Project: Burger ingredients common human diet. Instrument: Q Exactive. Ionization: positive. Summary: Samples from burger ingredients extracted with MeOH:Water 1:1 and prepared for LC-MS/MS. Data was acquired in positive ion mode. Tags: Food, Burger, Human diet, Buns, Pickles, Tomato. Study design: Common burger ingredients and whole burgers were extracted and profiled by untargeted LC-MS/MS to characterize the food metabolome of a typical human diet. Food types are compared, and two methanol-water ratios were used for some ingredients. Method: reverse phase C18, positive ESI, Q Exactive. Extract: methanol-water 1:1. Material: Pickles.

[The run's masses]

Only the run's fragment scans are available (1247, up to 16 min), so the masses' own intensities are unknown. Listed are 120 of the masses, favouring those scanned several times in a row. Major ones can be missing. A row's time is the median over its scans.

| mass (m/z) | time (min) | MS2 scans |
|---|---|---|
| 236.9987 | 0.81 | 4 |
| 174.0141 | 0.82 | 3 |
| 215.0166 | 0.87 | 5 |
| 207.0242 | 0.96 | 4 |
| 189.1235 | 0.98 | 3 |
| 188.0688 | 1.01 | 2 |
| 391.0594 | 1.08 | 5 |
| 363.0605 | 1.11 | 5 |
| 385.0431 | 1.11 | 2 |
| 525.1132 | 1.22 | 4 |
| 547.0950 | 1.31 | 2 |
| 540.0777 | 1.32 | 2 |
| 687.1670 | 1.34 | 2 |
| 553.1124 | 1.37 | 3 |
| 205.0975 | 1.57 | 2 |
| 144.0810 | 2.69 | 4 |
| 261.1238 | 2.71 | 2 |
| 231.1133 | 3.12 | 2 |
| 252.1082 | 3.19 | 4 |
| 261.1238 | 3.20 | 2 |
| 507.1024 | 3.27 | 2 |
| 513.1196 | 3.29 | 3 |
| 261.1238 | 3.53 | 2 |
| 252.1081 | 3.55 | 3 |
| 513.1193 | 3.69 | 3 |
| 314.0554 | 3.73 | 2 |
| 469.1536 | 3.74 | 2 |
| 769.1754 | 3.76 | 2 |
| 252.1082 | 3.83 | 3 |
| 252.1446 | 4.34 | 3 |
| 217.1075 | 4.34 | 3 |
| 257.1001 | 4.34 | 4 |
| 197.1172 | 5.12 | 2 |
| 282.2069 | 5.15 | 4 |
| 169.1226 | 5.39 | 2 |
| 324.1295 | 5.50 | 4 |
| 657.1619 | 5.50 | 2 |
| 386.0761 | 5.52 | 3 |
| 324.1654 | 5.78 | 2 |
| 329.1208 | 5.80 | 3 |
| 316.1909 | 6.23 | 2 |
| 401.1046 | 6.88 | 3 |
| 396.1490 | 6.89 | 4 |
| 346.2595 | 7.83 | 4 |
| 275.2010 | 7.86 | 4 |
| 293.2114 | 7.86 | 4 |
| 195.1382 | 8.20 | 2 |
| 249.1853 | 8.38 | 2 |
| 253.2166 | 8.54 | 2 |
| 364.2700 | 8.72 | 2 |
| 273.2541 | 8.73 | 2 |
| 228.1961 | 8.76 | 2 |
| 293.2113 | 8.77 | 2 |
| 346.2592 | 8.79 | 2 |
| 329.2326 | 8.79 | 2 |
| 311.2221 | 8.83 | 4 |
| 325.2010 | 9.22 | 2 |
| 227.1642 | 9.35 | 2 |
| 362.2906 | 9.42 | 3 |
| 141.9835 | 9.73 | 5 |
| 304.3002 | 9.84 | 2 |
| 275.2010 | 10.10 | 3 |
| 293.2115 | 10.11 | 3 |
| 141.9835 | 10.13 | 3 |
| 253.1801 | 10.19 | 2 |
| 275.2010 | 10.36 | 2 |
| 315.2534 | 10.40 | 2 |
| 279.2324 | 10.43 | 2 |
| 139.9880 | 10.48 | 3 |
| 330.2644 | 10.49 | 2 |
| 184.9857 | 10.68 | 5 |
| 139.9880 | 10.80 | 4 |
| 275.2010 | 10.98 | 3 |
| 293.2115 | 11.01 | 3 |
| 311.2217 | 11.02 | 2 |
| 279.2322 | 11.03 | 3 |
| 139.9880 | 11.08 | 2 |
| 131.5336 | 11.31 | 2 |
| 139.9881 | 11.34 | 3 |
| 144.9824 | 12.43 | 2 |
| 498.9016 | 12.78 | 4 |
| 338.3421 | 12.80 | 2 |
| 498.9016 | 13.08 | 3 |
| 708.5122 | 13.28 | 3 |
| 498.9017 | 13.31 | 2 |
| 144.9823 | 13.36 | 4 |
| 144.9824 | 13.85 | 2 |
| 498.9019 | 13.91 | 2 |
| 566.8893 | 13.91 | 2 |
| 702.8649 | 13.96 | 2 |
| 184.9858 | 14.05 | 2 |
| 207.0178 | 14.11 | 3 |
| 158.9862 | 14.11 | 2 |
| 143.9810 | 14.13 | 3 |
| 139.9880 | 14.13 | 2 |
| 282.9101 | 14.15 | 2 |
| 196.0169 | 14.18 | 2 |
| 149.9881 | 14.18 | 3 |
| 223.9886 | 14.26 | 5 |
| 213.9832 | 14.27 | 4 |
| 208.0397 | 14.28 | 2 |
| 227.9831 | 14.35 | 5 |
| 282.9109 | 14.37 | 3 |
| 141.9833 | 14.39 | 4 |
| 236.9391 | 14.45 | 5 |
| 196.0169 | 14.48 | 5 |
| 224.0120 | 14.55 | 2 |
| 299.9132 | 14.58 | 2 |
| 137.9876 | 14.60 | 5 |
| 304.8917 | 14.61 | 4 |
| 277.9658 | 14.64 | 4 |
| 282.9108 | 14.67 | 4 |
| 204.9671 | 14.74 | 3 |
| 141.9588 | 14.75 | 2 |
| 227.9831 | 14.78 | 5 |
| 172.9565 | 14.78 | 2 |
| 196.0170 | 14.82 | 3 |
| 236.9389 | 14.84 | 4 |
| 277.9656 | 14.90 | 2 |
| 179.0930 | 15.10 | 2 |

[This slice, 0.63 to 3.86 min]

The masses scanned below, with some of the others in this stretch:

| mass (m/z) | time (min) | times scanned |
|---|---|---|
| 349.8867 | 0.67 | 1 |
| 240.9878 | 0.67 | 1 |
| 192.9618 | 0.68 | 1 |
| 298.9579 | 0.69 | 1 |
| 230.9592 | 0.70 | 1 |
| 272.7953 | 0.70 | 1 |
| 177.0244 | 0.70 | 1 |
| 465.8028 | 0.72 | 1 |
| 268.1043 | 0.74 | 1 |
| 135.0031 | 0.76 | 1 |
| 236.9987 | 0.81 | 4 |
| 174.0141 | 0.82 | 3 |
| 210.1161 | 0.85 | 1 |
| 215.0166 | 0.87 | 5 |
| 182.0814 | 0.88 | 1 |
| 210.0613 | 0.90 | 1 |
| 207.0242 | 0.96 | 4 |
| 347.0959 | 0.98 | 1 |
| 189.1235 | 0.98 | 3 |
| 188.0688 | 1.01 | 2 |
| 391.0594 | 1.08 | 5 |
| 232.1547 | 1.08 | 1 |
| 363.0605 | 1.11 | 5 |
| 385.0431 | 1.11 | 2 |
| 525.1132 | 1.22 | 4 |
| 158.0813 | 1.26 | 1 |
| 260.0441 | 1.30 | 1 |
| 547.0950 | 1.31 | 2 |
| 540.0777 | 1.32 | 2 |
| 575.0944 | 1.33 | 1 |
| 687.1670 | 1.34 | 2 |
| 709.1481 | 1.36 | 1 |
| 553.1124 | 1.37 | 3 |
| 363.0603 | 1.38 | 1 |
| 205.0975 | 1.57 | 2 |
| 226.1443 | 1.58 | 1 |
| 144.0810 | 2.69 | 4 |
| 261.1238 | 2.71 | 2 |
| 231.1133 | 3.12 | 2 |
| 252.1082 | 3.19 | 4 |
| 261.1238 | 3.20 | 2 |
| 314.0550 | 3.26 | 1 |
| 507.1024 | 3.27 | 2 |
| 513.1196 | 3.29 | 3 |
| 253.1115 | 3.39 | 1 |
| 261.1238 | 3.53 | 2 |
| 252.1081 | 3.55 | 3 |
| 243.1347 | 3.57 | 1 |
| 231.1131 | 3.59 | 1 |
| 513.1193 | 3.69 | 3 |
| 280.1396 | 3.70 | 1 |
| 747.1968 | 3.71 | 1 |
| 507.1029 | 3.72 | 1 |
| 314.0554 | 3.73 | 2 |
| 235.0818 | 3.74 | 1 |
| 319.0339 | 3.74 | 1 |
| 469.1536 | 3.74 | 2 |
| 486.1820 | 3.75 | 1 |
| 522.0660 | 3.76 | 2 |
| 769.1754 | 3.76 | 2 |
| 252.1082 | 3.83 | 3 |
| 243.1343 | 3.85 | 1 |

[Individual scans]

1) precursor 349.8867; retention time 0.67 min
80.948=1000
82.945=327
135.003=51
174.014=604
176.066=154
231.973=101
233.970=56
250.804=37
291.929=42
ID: Likely inorganic or metal-containing ion. Estimated probability 0.80.

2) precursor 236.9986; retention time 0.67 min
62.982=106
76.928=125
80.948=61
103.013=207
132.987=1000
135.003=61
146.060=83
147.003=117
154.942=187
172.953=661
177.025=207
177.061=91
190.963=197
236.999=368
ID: Likely inorganic or metal-containing ion. Estimated probability 0.80.

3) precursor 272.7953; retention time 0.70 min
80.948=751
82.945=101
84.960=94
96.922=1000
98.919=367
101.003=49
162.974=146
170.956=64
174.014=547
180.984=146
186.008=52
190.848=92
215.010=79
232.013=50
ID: Likely inorganic or metal-containing ion. Estimated probability 0.65.

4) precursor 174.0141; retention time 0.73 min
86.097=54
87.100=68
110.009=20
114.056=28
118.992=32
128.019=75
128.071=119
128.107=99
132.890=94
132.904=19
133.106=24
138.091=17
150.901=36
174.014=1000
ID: No confident formula. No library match.

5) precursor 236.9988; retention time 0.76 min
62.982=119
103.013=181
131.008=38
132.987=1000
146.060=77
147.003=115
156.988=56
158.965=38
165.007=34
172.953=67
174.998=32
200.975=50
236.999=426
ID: Likely inorganic or metal-containing ion. Estimated probability 0.80.

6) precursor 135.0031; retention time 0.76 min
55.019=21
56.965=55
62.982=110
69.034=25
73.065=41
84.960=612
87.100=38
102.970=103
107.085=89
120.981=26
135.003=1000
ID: No confident formula. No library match.

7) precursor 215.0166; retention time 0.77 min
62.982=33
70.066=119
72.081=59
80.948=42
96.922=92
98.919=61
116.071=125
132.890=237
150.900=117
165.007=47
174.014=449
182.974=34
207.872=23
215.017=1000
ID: No confident formula. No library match.

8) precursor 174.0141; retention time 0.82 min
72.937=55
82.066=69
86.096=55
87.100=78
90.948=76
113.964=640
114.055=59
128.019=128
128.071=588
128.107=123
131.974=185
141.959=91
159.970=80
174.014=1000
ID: No confident formula. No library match.

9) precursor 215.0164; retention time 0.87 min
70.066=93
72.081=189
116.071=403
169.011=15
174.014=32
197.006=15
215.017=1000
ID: No confident formula. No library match.

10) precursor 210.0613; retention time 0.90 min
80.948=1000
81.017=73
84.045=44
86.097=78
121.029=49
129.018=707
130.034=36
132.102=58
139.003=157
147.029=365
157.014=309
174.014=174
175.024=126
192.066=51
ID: Tentatively Citric acid, O=C(O)CC(O)(CC(=O)O)C(=O)O (C6H8O7, [M+NH4]+). Estimated probability 0.55. Likely class: Carboxylic acids and derivatives.
Structure candidates for C6H8O7 [M+NH4]+, most likely first: Citric acid, O=C(O)CC(O)(CC(=O)O)C(=O)O 0.55; 2-(dioxiran-3-ylmethyl)-2-hydroxybutanedioic acid, O=C(O)CC(O)(CC1OO1)C(=O)O 0.08; 1-hydroxypropane-1,1,3-tricarboxylic acid, O=C(O)CCC(O)(C(=O)O)C(=O)O 0.06; 2-[(3R)-3,5,5-trihydroxy-2-oxooxolan-3-yl]acetic acid, O=C(O)CC1(O)CC(O)(O)OC1=O 0.03; none of these 0.28
Assigned peaks: 175.024: C6H7O6+ loss of H2O + NH3; 157.014: C6H5O5+ loss of 2 H2O + NH3; 147.029: C5H7O5+ loss of CH5NO2; 129.018: C5H5O4+

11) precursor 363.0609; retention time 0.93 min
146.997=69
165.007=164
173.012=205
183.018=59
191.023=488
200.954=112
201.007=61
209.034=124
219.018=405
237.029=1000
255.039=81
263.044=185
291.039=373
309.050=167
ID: Likely metal adduct ion. Estimated probability 0.80.

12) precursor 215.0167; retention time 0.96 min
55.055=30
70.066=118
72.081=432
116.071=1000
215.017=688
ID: Comes out with scan 10, and the two masses fit one molecule, C6H8O7, as [M+NH4]+ there and [M+Na]+ here. From this scan alone: No confident formula. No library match.

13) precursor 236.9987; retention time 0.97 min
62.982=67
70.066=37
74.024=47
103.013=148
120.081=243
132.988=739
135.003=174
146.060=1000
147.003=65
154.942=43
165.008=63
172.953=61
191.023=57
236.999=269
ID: Likely inorganic or metal-containing ion. A better scan would help confirm this. Estimated probability 0.78.

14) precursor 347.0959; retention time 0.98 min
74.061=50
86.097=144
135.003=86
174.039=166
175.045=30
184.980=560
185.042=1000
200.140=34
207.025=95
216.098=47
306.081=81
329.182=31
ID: Precursor loses C6H10O5 to 185.042. By mass alone: 86.097 C5H12N+, 74.061 C3H8NO+. No confident formula. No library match.

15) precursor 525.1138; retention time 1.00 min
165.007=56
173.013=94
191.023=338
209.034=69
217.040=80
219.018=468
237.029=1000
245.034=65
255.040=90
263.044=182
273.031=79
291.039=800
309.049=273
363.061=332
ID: Precursor loses C6H10O5 to 363.061. No confident formula. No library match.

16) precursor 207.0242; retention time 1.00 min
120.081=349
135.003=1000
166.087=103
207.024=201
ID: No confident formula. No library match.

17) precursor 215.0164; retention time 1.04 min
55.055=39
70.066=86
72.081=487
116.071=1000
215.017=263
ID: Appears at about the same time as scan 10, and the two masses fit one molecule, C6H8O7, as [M+NH4]+ there and [M+Na]+ here. The ion is then C6H8NaO7+.

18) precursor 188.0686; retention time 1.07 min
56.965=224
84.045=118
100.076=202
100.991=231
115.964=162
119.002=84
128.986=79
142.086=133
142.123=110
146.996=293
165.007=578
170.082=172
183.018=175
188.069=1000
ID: Ion formula probably C9H11NNaO2+. This ion alone may not settle the call. Some main peaks are unassigned, so the spectrum may be mixed.

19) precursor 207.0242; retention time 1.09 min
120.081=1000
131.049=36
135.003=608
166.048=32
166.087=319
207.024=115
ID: No confident formula. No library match.

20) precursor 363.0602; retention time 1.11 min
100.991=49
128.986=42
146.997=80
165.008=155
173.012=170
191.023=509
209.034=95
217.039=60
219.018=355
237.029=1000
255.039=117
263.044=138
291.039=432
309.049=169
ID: Likely metal adduct ion. Estimated probability 0.80.

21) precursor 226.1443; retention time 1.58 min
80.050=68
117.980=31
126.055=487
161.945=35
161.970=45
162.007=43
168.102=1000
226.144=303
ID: Ion formula probably C12H20NO3+. This ion alone may not settle the call. Estimated probability 0.66.
Assigned peaks: 226.144: precursor; 168.102: C9H14NO2+ loss of C3H6O; 126.055: C6H8NO2+ loss of C6H12O; 80.050: C5H6N+ loss of C7H14O3

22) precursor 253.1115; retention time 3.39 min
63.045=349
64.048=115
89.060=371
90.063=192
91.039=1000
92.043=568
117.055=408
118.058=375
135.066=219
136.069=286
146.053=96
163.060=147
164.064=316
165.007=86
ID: Tentatively 2-[2-(2-hydroxypropanoyloxy)propanoyloxy]propanoic acid, CC(O)C(=O)OC(C)C(=O)OC(C)C(=O)O (C9H14O7, [M+NH4]+). Estimated probability 0.67. Likely class: Carboxylic acids and derivatives. What was isolated is the M+1 isotope of that ion.

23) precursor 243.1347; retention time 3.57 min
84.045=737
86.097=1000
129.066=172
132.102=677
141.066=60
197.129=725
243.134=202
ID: Likely formula C11H18N2O4 ([M+H]+, ion C11H19N2O4+). Estimated probability 0.83. Likely class: Carboxylic acids and derivatives.
Structure candidates for C11H18N2O4 [M+H]+, most likely first: 3-(5-butan-2-yl-3,6-dioxopiperazin-2-yl)propanoic acid, CCC(C)C1NC(=O)C(CCC(=O)O)NC1=O 0.05; PyroglutamylIsoleucine, CCC(C)C(NC(=O)C1CCC(=O)N1)C(=O)O 0.05; Pyroglutamylleucine, CC(C)CC(NC(=O)C1CCC(=O)N1)C(=O)O 0.05; none of these 0.85
Assigned peaks: 243.134: precursor; 197.129: C10H17N2O2+ loss of CH2O2; 141.066: C6H9N2O2+ loss of C5H10O2; 132.102: C6H14NO2+ loss of C5H5NO2; 129.066: C5H9N2O2+ loss of C6H10O2; 86.097: C5H12N+ loss of C6H7NO4; 84.045: C4H6NO+ loss of C7H13NO3

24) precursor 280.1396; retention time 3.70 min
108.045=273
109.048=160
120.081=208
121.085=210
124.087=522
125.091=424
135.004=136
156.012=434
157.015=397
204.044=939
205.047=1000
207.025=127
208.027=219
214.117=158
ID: By mass alone: 124.087 C6H10N3+. No confident formula. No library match.

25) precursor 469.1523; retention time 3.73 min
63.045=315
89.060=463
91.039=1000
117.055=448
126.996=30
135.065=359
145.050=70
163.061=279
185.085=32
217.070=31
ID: By mass alone: 163.061 C6H11O5+, 145.050 C6H9O4+, 135.065 C5H11O4+, 117.055 C5H9O3+, 91.039 C3H7O3+, 89.060 C4H9O2+, 63.045 C2H7O2+. Possible markers: 163.061 (hexose oxonium), 89.060 (polyethylene glycol unit). Formula candidates: C21H26N4NaO5S+ 0.10. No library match.

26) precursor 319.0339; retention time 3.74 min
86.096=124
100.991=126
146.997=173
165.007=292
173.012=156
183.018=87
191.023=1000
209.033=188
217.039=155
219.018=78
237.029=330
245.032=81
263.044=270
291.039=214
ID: Precursor loses CO to 291.039. By mass alone: 86.096 C5H12N+. No confident formula. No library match.

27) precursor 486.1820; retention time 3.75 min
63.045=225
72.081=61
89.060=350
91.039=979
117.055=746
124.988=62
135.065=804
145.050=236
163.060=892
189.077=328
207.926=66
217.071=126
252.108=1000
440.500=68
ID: Ion formula probably C18H32NO14+. Estimated probability 0.90. Likely class: Carboxylic acids and derivatives.
Assigned peaks: 252.108: C9H18NO7+; 217.071: C9H13O6+; 189.077: C8H13O5+; 163.060: C6H11O5+; 145.050: C6H9O4+; 135.065: C5H11O4+; 117.055: C5H9O3+; 91.039: C3H7O3+; 89.060: C4H9O2+; 63.045: C2H7O2+

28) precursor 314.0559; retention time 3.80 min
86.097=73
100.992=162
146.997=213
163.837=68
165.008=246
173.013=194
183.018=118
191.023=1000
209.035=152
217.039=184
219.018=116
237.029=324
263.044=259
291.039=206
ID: Likely metal adduct ion. Estimated probability 0.60.

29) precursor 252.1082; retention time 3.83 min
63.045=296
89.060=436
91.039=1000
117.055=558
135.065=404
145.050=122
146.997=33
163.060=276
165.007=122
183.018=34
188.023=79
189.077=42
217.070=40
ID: [M+NH4]+ of C9H14O7, probably 2-[2-(2-hydroxypropanoyloxy)propanoyloxy]propanoic acid, CC(O)C(=O)OC(C)C(=O)OC(C)C(=O)O. Estimated probability 0.75. Likely class: Carboxylic acids and derivatives.
Structure candidates for C9H14O7 [M+NH4]+, most likely first: 2-[2-(2-hydroxypropanoyloxy)propanoyloxy]propanoic acid, CC(O)C(=O)OC(C)C(=O)OC(C)C(=O)O 0.75; none of these 0.25
Assigned peaks: 189.077: C8H13O5+ loss of CH5NO2; 163.060: C6H11O5+ loss of C3H7NO2; 145.050: C6H9O4+ loss of C3H9NO3; 135.065: C5H11O4+ loss of C4H7NO3; 117.055: C5H9O3+ loss of C4H9NO4; 91.039: C3H7O3+ loss of C6H11NO4; 89.060: C4H9O2+ loss of C5H9NO5; 63.045: C2H7O2+ loss of C7H11NO5

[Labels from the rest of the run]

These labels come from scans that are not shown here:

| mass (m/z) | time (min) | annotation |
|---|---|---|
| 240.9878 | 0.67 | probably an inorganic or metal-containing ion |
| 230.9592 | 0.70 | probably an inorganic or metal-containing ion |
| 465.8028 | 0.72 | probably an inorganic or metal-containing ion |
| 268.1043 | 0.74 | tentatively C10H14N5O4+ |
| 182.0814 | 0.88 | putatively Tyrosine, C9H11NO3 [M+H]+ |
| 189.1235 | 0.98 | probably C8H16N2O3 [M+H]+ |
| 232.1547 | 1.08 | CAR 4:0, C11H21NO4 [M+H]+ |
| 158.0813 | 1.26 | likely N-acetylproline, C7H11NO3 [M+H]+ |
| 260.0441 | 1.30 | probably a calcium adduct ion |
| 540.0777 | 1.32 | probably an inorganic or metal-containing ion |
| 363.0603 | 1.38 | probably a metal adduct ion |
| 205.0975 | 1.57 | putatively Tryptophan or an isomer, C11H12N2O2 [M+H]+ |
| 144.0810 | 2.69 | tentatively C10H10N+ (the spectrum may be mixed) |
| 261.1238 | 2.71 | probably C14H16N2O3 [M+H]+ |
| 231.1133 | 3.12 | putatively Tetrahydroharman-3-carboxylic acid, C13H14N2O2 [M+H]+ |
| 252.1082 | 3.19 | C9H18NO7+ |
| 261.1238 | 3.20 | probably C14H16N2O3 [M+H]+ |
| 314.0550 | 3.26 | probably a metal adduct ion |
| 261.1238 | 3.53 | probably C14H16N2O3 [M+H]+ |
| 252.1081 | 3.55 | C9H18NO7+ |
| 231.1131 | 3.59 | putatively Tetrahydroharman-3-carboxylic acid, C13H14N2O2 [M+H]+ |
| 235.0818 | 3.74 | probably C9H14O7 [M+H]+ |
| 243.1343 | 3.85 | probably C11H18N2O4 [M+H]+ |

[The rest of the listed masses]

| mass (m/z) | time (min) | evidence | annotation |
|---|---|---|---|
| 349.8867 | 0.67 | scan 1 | probably an inorganic or metal-containing ion |
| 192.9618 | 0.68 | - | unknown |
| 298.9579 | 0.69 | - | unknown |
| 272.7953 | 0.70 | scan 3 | probably an inorganic or metal-containing ion |
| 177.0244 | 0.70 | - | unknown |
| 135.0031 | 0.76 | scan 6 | unknown |
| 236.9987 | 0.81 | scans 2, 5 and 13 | probably an inorganic or metal-containing ion |
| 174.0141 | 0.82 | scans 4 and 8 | unknown |
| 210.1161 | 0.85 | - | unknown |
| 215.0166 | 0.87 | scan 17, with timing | probably [M+Na]+ of the molecule that gives 210.0613 (tentatively Citric acid) |
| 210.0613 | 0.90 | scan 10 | tentatively Citric acid, C6H8O7 [M+NH4]+ |
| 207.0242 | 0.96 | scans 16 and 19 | unknown |
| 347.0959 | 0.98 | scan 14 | unknown |
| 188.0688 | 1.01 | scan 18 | tentatively C9H11NNaO2+ (the spectrum may be mixed) |
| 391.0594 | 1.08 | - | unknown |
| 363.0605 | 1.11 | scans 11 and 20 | probably a metal adduct ion |
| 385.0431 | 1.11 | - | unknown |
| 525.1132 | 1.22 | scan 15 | unknown |
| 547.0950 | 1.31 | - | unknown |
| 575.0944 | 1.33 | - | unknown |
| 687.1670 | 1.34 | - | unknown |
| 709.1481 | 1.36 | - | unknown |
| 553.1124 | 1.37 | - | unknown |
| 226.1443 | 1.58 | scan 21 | tentatively C12H20NO3+ |
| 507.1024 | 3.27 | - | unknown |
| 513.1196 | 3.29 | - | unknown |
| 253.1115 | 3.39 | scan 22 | perhaps an isotope peak of C9H18NO7+ |
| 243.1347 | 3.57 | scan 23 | probably C11H18N2O4 [M+H]+ |
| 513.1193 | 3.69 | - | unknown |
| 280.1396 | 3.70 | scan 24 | unknown |
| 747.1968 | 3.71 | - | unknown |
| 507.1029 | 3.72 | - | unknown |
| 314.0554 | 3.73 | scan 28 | probably a metal adduct ion |
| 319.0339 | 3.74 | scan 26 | unknown |
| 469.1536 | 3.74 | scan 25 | unknown |
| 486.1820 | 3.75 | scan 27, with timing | probably [2M+NH4]+ of the molecule that gives 252.1082 (C9H14O7), usually a lab contaminant |
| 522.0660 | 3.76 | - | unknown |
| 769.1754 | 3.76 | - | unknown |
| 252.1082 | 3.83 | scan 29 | likely 2-[2-(2-hydroxypropanoyloxy)propanoyloxy]propanoic acid, C9H14O7 [M+NH4]+, usually a lab contaminant |

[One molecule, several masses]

- At 0.90 min, 2 masses probably come from one molecule, tentatively Citric acid (C6H8O7): 210.0613 [M+NH4]+ and 215.0166 [M+Na]+.
- At 3.83 min, 2 masses probably come from one molecule, likely 2-[2-(2-hydroxypropanoyloxy)propanoyloxy]propanoic acid (C9H14O7), usually a lab contaminant: 252.1082 [M+NH4]+ and 486.1820 [2M+NH4]+.